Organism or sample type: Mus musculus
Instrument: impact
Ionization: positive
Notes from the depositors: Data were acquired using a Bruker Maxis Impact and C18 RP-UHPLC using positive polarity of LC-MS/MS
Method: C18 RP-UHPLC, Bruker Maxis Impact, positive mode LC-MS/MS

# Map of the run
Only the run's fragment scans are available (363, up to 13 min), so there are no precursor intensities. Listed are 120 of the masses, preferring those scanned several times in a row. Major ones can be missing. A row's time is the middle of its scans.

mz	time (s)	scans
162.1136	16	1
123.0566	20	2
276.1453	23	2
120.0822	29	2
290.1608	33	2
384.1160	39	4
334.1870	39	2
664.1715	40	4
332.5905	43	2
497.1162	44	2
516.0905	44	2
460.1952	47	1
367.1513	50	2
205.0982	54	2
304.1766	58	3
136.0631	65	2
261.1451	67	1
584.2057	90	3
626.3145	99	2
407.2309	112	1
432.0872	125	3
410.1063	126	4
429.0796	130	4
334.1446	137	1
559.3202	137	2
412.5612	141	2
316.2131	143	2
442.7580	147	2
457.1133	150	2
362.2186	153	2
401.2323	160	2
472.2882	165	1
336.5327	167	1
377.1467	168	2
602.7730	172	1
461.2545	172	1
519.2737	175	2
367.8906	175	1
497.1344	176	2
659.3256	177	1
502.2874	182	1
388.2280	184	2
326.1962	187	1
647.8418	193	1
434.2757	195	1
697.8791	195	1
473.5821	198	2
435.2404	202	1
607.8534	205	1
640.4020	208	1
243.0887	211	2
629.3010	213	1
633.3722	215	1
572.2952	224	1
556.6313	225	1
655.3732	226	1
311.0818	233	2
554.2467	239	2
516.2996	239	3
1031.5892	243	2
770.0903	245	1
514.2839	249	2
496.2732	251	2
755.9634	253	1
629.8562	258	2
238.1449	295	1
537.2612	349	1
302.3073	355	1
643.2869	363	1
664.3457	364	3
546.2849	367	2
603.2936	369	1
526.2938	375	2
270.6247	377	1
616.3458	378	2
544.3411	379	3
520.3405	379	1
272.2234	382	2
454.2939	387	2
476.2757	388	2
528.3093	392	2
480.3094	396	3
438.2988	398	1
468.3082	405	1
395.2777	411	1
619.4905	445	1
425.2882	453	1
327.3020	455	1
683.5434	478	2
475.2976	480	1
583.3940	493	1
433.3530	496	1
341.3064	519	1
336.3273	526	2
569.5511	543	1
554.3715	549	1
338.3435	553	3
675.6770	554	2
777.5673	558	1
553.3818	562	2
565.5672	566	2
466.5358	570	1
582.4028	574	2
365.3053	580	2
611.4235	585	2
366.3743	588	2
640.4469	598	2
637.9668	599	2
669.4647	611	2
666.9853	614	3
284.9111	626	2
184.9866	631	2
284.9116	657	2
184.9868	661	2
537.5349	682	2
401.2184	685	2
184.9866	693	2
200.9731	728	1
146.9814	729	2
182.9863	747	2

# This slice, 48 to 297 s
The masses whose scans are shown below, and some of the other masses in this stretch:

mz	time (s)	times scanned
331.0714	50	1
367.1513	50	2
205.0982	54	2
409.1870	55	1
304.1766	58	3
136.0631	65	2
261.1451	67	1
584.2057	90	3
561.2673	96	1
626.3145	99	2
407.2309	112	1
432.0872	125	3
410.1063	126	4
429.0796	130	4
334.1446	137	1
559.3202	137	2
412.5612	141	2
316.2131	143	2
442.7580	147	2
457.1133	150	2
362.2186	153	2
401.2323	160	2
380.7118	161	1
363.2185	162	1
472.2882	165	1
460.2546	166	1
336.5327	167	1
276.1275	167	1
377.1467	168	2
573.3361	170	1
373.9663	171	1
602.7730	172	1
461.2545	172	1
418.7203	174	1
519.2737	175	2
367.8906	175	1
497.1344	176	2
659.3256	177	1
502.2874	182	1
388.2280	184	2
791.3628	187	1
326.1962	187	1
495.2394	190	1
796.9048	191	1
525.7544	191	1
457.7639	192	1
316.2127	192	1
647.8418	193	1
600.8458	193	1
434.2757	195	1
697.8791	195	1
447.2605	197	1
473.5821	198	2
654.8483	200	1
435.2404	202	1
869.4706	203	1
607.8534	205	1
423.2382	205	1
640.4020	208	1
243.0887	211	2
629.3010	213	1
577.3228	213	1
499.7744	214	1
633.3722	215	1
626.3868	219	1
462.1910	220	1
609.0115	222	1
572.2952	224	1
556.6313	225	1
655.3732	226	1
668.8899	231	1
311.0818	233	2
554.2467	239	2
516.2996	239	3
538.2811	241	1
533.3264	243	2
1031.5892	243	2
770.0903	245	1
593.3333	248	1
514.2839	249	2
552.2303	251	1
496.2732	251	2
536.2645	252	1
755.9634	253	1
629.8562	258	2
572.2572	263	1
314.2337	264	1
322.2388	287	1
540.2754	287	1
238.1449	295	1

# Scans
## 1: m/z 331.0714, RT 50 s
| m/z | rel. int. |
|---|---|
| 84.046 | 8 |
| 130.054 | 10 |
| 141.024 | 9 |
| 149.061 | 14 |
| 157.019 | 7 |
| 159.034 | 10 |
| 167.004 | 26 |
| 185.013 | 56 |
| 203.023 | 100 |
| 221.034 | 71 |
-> Tentative formulas, best first: C11H15N4O6S+, score 0.28. Neutral losses: C6H10O4 to 185.013.

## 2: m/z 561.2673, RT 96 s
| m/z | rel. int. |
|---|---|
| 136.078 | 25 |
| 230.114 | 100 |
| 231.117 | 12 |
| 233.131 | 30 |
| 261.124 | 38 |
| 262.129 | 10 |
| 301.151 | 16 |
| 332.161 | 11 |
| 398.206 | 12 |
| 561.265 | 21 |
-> Tentative composition C26H37N6O8+.
Candidates for C26H36N6O8 [M+H]+, with the chance of each:
- CC(NC(=O)C1CCCN1C(=O)C(N)Cc1ccc(O)cc1)C(=O)NCC(=O)NCC(=O)N1CCCC1C(=O)O (in silico) (11%)
- CC(NC(=O)C(Cc1ccc(O)cc1)NC(=O)C1CCCN1)C(=O)NC(CC(N)=O)C(=O)N1CCCC1C(=O)O (in silico) (5%)
- something else (84%)
Annotated peaks:
- 561.265 = precursor
- 398.206 = C17H28N5O6+ (loss of C9H9NO2)
- 233.131 = C13H17N2O2+

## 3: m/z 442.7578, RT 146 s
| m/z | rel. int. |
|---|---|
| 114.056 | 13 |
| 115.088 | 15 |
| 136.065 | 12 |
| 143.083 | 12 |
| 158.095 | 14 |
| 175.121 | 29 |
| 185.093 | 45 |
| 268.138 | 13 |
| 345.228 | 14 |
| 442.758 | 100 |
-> Small ions: 115.088 C5H11N2O+, 114.056 C5H8NO2+.

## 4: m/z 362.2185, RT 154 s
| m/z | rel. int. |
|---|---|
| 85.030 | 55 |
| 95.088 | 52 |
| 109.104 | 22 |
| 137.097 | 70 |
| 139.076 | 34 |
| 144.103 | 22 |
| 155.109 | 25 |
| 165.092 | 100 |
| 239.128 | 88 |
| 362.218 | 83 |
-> A weak lead: CAR 10:1;O3, C17H31NO7, [M+H]+.
Annotated peaks:
- 362.218 = precursor
- 165.092 = C10H13O2+
- 144.103 = C7H14NO2+
- 139.076 = C8H11O2+
- 137.097 = C9H13O+

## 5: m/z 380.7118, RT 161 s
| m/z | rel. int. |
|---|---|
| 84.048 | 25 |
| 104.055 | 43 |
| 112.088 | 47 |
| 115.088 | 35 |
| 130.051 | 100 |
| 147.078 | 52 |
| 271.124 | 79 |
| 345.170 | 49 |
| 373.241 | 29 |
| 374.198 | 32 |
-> Small ions: 130.051 C5H8NO3+, 115.088 C5H11N2O+.

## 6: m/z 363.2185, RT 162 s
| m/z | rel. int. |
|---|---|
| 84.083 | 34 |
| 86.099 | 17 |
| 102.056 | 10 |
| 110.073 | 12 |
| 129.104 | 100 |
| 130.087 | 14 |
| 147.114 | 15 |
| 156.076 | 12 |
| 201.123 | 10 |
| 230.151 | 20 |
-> Small ions: 129.104 C6H13N2O+, 102.056 C4H8NO2+.

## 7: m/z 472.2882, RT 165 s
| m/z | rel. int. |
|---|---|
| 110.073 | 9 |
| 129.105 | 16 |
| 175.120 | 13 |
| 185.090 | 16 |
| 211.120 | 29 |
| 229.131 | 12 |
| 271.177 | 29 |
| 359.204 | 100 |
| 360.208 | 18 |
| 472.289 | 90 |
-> Tentative composition C20H38N7O6+. This spectrum alone may not be enough to confirm it.
Annotated peaks:
- 472.289 = precursor
- 359.204 = C14H27N6O5+ (loss of C6H11NO)
- 229.131 = C9H17N4O3+
- 175.120 = C6H15N4O2+

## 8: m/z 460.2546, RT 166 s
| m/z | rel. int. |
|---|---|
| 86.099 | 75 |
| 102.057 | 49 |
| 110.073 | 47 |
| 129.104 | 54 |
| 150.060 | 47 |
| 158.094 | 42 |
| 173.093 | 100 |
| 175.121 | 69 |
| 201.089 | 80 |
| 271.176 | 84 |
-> Small ions: 173.093 C7H13N2O3+, 129.104 C6H13N2O+.

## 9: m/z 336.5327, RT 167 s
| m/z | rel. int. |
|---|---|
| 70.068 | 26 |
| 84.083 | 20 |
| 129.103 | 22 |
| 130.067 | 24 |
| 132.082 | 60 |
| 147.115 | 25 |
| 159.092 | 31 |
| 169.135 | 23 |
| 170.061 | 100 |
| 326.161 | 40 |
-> Small ions: 132.082 C9H10N+, 130.067 C9H8N+. Commonly read as 130.067 (indole methylene), though other structures fit.

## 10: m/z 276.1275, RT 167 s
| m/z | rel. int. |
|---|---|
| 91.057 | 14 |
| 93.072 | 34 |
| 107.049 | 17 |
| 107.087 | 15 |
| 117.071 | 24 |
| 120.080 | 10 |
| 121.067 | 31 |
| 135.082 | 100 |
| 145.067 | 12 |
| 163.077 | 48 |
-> Tentative composition C12H22NO4S+.
Annotated peaks:
- 163.077 = C10H11O2+
- 145.067 = C10H9O+
- 135.082 = C9H11O+
- 121.067 = C8H9O+
- 117.071 = C9H9+
- 107.087 = C8H11+ (loss of C4H11NO4S)
- 107.049 = C7H7O+
- 93.072 = C7H9+ (loss of C5H13NO4S)

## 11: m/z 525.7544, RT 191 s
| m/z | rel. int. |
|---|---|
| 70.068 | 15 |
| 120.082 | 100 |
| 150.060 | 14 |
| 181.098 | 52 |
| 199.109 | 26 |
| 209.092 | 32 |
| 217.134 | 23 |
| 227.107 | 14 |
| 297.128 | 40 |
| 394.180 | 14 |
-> Small ions: 120.082 C8H10N+. Commonly read as 120.082 (phenylalanine immonium), though other structures fit.

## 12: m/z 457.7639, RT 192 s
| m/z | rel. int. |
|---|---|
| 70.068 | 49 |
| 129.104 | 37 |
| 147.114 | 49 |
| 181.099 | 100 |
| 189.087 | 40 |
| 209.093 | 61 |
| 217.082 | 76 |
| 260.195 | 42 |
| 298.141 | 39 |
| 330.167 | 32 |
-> Small ions: 129.104 C6H13N2O+.

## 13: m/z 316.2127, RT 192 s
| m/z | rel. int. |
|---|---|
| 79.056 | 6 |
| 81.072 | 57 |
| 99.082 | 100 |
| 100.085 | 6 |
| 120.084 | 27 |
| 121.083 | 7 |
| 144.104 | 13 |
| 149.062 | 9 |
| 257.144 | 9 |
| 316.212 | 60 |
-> Tentative composition C16H30NO5+. This spectrum alone may not be enough to confirm it. Some main peaks are unassigned, so the spectrum may be mixed.

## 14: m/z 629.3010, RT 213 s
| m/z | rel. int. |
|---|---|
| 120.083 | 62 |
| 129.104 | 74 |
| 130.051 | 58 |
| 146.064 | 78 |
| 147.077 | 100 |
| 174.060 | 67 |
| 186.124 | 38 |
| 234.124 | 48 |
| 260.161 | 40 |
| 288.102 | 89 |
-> Small ions: 147.077 C5H11N2O3+, 130.051 C5H8NO3+, 129.104 C6H13N2O+, 120.083 C8H10N+. Commonly read as 120.083 (phenylalanine immonium), though other structures fit.

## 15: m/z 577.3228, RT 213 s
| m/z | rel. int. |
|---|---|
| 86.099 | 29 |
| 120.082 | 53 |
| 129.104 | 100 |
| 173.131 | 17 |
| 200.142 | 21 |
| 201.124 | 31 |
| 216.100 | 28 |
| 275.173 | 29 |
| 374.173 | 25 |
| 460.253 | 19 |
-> Small ions: 129.104 C6H13N2O+, 120.082 C8H10N+. Commonly read as 120.082 (phenylalanine immonium), though other structures fit.

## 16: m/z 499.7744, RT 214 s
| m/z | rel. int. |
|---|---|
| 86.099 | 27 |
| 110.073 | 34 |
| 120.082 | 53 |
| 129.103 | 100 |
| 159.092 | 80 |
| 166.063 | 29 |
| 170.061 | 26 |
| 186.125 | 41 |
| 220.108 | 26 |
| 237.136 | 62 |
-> Small ions: 159.092 C10H11N2+, 120.082 C8H10N+. Commonly read as 159.092 (tryptophan immonium), 120.082 (phenylalanine immonium), though other structures fit.

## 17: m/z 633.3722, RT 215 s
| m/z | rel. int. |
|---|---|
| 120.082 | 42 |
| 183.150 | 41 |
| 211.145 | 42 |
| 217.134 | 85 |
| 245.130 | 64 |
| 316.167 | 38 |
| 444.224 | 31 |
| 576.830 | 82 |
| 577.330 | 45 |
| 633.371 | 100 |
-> Small ions: 120.082 C8H10N+. Commonly read as 120.082 (phenylalanine immonium), though other structures fit.

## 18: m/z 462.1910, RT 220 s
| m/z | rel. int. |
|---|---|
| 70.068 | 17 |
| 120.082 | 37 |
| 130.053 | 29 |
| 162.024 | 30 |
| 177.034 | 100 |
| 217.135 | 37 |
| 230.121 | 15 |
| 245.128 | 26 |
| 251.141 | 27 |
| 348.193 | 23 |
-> C19H32N3O8S+; most likely C19H31N3O8S as [M+H]+. No structure assigned. Class: Carboxylic acids and derivatives.
Candidates for C19H31N3O8S [M+H]+, with the chance of each:
- CCCCCC1OC(=O)CC1SCC(NC(=O)CCC(N)C(=O)O)C(=O)NCC(=O)O (in silico) (15%)
- something else (85%)
Annotated peaks:
- 348.193 = C18H26N3O4+
- 251.141 = C13H19N2O3+
- 245.128 = C14H17N2O2+
- 230.121 = C11H20NO2S+
- 217.135 = C13H17N2O+
- 130.053 = C8H6N2+•
- 120.082 = C8H10N+

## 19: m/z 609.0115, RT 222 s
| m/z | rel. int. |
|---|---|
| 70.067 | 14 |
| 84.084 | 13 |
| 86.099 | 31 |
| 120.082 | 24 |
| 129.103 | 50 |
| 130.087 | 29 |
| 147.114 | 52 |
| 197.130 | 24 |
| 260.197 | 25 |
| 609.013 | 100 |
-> Small ions: 120.082 C8H10N+. Commonly read as 120.082 (phenylalanine immonium), though other structures fit.

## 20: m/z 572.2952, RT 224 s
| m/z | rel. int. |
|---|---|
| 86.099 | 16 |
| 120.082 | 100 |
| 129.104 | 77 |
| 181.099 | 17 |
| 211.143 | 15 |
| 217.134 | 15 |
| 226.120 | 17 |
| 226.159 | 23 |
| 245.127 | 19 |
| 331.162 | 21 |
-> Tentative composition C25H42N5O10+. This spectrum alone may not be enough to confirm it.
Annotated peaks:
- 245.127 = C9H17N4O4+
- 226.120 = C10H16N3O3+
- 217.134 = C13H17N2O+
- 211.143 = C6H19N4O4+
- 181.099 = C9H13N2O2+
- 129.104 = C6H13N2O+
- 120.082 = C8H10N+

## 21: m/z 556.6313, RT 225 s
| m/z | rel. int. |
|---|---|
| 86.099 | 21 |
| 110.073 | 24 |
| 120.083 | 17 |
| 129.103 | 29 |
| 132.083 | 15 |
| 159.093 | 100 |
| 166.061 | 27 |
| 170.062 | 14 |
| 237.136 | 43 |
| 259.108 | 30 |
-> Unknown.

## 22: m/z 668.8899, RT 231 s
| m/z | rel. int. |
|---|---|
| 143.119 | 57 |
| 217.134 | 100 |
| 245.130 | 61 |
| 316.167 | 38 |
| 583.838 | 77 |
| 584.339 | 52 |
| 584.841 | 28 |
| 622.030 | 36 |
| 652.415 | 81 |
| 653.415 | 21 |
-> Unassigned.

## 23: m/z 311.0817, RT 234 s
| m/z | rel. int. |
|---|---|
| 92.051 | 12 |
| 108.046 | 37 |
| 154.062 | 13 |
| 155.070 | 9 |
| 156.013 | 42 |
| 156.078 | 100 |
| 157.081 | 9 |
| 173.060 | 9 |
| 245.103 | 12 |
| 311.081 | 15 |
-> Likely Sulfadimethoxine, COc1cc(NS(=O)(=O)c2ccc(N)cc2)nc(OC)n1 (C12H14N4O4S, [M+H]+). Class: Benzene and substituted derivatives.
Candidates for C12H14N4O4S [M+H]+, with the chance of each:
- Sulfadimethoxine, COc1cc(NS(=O)(=O)c2ccc(N)cc2)nc(OC)n1 (79%)
- sulphamoprine, COc1cc(OC)nc(NS(=O)(=O)c2ccc(N)cc2)n1 (9%)
- Sulfadoxine, COc1ncnc(NS(=O)(=O)c2ccc(N)cc2)c1OC (5%)
- something else (7%)
Annotated peaks:
- 311.081 = precursor
- 156.078 = C6H10N3O2+ (loss of C6H5NO2S)
- 156.013 = C6H6NO2S+ (loss of C6H9N3O2)
- 154.062 = C6H8N3O2+ (loss of C6H7NO2S)
- 108.046 = C6H6NO+
- 92.051 = C6H6N+

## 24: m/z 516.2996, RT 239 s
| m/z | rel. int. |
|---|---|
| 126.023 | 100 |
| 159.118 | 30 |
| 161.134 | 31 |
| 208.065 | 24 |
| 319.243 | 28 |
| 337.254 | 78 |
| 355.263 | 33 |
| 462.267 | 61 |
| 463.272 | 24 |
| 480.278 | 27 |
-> C26H46NO7S+; most likely C26H45NO7S as [M+H]+. No structure assigned. Class: Steroids and steroid derivatives.
Annotated peaks:
- 355.263 = C24H35O2+
- 337.254 = C24H33O+
- 319.243 = C24H31+
- 208.065 = C7H14NO4S+
- 161.134 = C12H17+
- 159.118 = C12H15+
- 126.023 = C2H8NO3S+

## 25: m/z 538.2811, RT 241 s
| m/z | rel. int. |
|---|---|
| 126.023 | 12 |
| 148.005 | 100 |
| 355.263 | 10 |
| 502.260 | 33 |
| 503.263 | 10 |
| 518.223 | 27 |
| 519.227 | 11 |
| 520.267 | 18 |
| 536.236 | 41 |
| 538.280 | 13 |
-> Comes out with scan 24, and together they fit one molecule, C26H45NO7S, as [M+H]+ there and [M+Na]+ here. So this ion is probably C26H45NNaO7S+.

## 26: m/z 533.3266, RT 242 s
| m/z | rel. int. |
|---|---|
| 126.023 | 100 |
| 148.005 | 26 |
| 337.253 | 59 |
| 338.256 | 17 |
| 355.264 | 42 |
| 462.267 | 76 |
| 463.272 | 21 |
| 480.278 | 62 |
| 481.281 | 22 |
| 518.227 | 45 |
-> Elutes with scan 24, and together they fit one molecule, C26H45NO7S, as [M+H]+ there and [M+NH4]+ here. [M+NH4]+ of C26H45NO7S; best candidate, uncertain: taurohyocholic acid, CC(CCC(=O)NCCS(=O)(=O)O)C1CCC2C3C(O)C(O)C4CC(O)CCC4(C)C3CCC12C. Class: Steroids and steroid derivatives.
Candidates for C26H45NO7S [M+NH4]+, with the chance of each:
- taurohyocholic acid, CC(CCC(=O)NCCS(=O)(=O)O)C1CCC2C3C(O)C(O)C4CC(O)CCC4(C)C3CCC12C (67%)
- CC(CCC(=O)NCCS(=O)(=O)O)C1CCC2C3(O)CCC4CC(O)CCC4(C)C3CC(O)C12C (5%)
- something else (28%)
Annotated peaks:
- 480.278 = C26H42NO5S+ (loss of 2 H2O + NH3)
- 355.264 = C24H35O2+
- 126.023 = C2H8NO3S+

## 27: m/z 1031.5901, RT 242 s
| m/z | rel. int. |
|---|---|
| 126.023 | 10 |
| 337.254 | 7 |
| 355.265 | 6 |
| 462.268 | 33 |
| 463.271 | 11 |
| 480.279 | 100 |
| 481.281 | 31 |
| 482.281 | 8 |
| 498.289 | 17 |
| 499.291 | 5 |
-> Ion formula C52H91N2O14S2+; adduct and structure open. Class: Steroids and steroid derivatives.
Annotated peaks:
- 355.265 = C24H35O2+
- 126.023 = C2H8NO3S+

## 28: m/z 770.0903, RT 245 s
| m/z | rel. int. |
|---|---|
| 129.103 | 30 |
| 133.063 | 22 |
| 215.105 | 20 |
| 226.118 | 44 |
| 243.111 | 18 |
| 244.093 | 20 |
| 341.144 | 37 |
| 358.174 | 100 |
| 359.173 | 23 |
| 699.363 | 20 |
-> Unknown.

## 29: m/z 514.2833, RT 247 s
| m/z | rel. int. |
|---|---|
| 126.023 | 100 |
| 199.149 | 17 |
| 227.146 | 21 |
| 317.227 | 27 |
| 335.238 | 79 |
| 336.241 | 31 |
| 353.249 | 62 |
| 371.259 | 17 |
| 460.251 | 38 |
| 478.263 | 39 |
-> [M+H]+ of C26H43NO7S; best candidate, uncertain: 7-oxo-taurodeoxycholate, CC(CCC(=O)NCCS(=O)(=O)O)C1CCC2C3C(=O)CC4CC(O)CCC4(C)C3CC(O)C12C. Class: Steroids and steroid derivatives.
Candidates for C26H43NO7S [M+H]+, with the chance of each:
- 7-oxo-taurodeoxycholate, CC(CCC(=O)NCCS(=O)(=O)O)C1CCC2C3C(=O)CC4CC(O)CCC4(C)C3CC(O)C12C (51%)
- something else (49%)
Annotated peaks:
- 478.263 = C26H40NO5S+ (loss of 2 H2O)
- 460.251 = C23H40O7S+•
- 371.259 = C24H35O3+
- 353.249 = C24H33O2+
- 335.238 = C24H31O+
- 317.227 = C24H29+
- 227.146 = C16H19O+
- 199.149 = C15H19+
- 126.023 = C2H8NO3S+

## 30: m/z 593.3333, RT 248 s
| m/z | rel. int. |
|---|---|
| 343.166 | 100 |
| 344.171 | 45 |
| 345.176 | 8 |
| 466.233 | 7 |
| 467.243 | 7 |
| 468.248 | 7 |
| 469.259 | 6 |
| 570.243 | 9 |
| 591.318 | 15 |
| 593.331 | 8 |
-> C33H45N4O6+; most likely C33H44N4O6 as [M+H]+. No structure assigned. Class: Tetrapyrroles and derivatives.
Candidates for C33H44N4O6 [M+H]+, with the chance of each:
- CCC1=C(C)C(=O)NC1CC1=NC(=Cc2[nH]c(CC3NC(=O)C(CC)C3C)c(C)c2CCC(=O)O)C(CCC(=O)O)=C1C (in silico) (12%)
- CCC=C(C)C(Cc1[nH]c(C=C2N=C(CC3NC(=O)C(C)=C3CC)C(C)=C2CCC(=O)O)c(CCC(=O)O)c1C)NC=O (4%)
- something else (84%)
Annotated peaks:
- 593.331 = precursor
- 469.259 = C28H37O6+ (loss of C5H8N4)
- 467.243 = C28H35O6+ (loss of C5H10N4)

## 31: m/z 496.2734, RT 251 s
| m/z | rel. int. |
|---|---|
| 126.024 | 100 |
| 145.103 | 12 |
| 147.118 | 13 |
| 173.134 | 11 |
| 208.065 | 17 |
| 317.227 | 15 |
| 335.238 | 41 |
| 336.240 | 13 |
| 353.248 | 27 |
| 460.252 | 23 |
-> Comes out with scan 29, and the two masses fit one molecule, C26H43NO7S, as [M+H]+ there and [M+H-H2O]+ here. That would make the ion C26H42NO6S+.
Annotated peaks:
- 460.252 = C26H38NO4S+ (loss of 2 H2O)
- 353.248 = C24H33O2+
- 335.238 = C24H31O+
- 317.227 = C24H29+
- 208.065 = C7H14NO4S+
- 173.134 = C13H17+
- 147.118 = C11H15+
- 145.103 = C11H13+
- 126.024 = C2H8NO3S+

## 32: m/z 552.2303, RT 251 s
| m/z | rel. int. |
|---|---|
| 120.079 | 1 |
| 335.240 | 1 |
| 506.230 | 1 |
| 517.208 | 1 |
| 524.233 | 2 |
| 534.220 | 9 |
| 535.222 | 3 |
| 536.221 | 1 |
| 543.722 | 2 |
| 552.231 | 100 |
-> Neutral losses: H2O to 534.220.

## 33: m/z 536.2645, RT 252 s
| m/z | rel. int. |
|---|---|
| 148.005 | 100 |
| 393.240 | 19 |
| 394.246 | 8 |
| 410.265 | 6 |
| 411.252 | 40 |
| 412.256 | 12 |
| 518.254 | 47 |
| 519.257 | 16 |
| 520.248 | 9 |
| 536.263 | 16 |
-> Comes out with scan 29, and together they fit one molecule, C26H43NO7S, as [M+H]+ there and [M+Na]+ here. Going by this scan only: Tentatively CC(CCC(=O)NCCS(=O)(=O)O)C1CCC2C3C(O)CC4CC(O)CCC4(C)C3CC(=O)C12C or a related isomer (C26H43NO7S, [M+Na]+). Class: Steroids and steroid derivatives.
Annotated peaks:
- 411.252 = C24H36NaO4+ (loss of C2H7NO3S)

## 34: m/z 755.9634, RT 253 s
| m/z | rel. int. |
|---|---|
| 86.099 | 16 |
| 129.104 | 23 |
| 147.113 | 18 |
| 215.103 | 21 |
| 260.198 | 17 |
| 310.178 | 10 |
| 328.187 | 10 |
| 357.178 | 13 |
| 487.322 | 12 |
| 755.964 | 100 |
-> Small ions: 147.113 C6H15N2O2+, 129.104 C6H13N2O+.

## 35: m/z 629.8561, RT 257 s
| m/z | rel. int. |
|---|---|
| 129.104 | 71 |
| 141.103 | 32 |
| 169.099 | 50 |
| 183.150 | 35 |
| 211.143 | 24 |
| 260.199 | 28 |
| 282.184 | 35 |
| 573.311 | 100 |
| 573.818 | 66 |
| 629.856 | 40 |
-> Small ions: 129.104 C6H13N2O+.

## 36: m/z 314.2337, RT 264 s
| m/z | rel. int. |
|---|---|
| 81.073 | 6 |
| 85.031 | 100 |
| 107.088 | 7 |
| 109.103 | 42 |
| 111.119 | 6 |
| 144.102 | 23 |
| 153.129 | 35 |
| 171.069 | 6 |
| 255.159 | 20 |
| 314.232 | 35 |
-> Ion formula C17H32NO4+; adduct and structure open. This scan alone may not settle the call. Some main peaks are unassigned, so the spectrum may be mixed.

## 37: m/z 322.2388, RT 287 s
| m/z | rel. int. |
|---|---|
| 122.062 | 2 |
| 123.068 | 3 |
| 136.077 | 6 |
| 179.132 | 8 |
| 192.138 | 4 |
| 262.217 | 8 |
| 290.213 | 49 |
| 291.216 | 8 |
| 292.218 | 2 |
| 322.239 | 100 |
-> Tentatively methyl 12-(5-hydroxy-6-methyl-2-pyridinyl)dodecanoate, COC(=O)CCCCCCCCCCCc1ccc(O)c(C)n1 or a related isomer (C19H31NO3, [M+H]+).
Candidates for C19H31NO3 [M+H]+, with the chance of each:
- methyl 12-(5-hydroxy-6-methyl-2-pyridinyl)dodecanoate, COC(=O)CCCCCCCCCCCc1ccc(O)c(C)n1 (27%)
- something else (73%)
Annotated peaks:
- 322.239 = precursor
- 290.213 = C18H28NO2+ (loss of CH4O)
- 262.217 = C17H28NO+ (loss of C2H4O2)
- 179.132 = C11H17NO+•
- 136.077 = C8H10NO+ (loss of C11H22O2)
- 122.062 = C7H8NO+

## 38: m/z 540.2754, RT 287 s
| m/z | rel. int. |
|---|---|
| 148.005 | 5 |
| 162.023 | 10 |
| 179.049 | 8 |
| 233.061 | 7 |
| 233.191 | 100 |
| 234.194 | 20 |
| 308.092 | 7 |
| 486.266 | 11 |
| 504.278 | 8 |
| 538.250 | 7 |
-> Tentative composition C26H42N3O7S+. Class: Carboxylic acids and derivatives.
Annotated peaks:
- 233.191 = C16H25O+
- 162.023 = C5H8NO3S+

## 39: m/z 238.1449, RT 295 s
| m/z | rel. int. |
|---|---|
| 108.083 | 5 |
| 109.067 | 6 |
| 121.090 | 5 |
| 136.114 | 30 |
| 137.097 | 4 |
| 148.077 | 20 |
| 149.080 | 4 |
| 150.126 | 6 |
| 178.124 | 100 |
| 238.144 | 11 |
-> C13H20NO3+; most likely C13H19NO3 as [M+H]+. No structure assigned.
Annotated peaks:
- 238.144 = precursor
- 178.124 = C11H16NO+ (loss of C2H4O2)
- 148.077 = C9H10NO+ (loss of C4H10O2)
- 136.114 = C9H14N+ (loss of C4H6O3)

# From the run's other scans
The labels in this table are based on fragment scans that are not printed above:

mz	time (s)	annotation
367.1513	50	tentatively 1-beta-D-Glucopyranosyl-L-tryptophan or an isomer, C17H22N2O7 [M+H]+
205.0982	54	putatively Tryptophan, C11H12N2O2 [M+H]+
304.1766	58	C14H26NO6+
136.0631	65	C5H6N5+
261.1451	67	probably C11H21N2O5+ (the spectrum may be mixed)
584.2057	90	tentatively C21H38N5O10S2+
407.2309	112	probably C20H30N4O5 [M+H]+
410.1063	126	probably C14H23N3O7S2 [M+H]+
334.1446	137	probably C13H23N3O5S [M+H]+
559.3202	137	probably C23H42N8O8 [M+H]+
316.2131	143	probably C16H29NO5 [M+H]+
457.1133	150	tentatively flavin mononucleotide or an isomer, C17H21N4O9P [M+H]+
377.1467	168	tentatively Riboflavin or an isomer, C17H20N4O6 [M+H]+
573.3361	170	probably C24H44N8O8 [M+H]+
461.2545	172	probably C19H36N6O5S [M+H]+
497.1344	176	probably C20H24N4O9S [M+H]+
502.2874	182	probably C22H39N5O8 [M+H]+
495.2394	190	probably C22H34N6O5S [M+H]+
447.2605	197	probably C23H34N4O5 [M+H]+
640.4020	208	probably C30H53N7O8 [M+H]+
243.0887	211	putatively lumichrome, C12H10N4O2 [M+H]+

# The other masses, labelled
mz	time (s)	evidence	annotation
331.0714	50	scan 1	unknown
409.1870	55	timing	probably [2M+H]+ of the molecule that gives 205.0982 (putatively Tryptophan)
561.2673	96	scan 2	tentatively C26H37N6O8+
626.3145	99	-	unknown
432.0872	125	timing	probably [M+Na]+ of the molecule that gives 410.1063 (C14H23N3O7S2)
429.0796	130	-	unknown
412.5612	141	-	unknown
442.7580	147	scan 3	unknown
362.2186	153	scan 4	tentatively CAR 10:1;O3, C17H31NO7 [M+H]+
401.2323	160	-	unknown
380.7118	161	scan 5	unknown
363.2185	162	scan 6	unknown
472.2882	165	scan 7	tentatively C20H38N7O6+
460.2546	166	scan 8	unknown
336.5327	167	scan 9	unknown
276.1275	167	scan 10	tentatively C12H22NO4S+
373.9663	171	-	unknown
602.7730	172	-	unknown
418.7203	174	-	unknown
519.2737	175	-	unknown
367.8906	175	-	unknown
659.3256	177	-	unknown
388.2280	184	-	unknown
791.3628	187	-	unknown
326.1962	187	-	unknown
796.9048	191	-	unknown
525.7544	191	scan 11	unknown
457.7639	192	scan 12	unknown
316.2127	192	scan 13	tentatively C16H30NO5+ (the spectrum may be mixed)
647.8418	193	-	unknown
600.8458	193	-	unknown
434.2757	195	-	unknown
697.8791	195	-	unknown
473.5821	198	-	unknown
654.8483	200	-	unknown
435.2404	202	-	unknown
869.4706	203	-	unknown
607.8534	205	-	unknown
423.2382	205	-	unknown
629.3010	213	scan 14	unknown
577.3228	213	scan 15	unknown
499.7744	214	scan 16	unknown
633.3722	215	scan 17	unknown
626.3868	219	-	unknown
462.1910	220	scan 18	probably C19H31N3O8S [M+H]+
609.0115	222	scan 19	unknown
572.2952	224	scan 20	tentatively C25H42N5O10+
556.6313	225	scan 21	unknown
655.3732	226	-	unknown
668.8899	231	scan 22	unknown
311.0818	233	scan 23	likely Sulfadimethoxine, C12H14N4O4S [M+H]+, often an added standard
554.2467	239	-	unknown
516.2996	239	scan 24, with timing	probably [M+H]+ of the molecule that gives 533.3264 (tentatively taurohyocholic acid)
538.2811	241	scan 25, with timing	probably [M+Na]+ of the molecule that gives 533.3264 (tentatively taurohyocholic acid)
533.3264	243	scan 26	tentatively taurohyocholic acid, C26H45NO7S [M+NH4]+
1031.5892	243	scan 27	C52H91N2O14S2+
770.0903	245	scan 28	unknown
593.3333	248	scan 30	probably C33H44N4O6 [M+H]+
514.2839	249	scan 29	tentatively 7-oxo-taurodeoxycholate, C26H43NO7S [M+H]+
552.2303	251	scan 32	unknown
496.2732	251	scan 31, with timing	probably [M+H-H2O]+ of the molecule that gives 514.2839 (tentatively 7-oxo-taurodeoxycholate)
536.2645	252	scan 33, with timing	tentatively CC(CCC(=O)NCCS(=O)(=O)O)C1CCC2C3C(O)CC4CC(O)CCC4(C)C3CC(=O)C12C or an isomer, C26H43NO7S [M+Na]+, though it may just be [M+Na]+ of the molecule that gives 514.2839 (tentatively 7-oxo-taurodeoxycholate)
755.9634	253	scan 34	unknown
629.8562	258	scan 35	unknown
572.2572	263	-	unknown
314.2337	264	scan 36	probably C17H32NO4+ (the spectrum may be mixed)
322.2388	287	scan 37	tentatively methyl 12-(5-hydroxy-6-methyl-2-pyridinyl)dodecanoate or an isomer, C19H31NO3 [M+H]+
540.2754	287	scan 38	tentatively C26H42N3O7S+
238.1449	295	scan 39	probably C13H19NO3 [M+H]+

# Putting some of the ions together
- At 54 s, 2 masses probably come from one molecule, putatively Tryptophan (C11H12N2O2): 205.0982 [M+H]+ and 409.1870 [2M+H]+.
- At 126 s, 2 masses probably come from one molecule, C14H23N3O7S2: 410.1063 [M+H]+ and 432.0872 [M+Na]+.
- At 243 s, 3 masses probably come from one molecule, tentatively taurohyocholic acid (C26H45NO7S): 533.3264 [M+NH4]+, 516.2996 [M+H]+ and 538.2811 [M+Na]+.
- At 249 s, 2 masses probably come from one molecule, tentatively 7-oxo-taurodeoxycholate (C26H43NO7S): 514.2839 [M+H]+ and 496.2732 [M+H-H2O]+.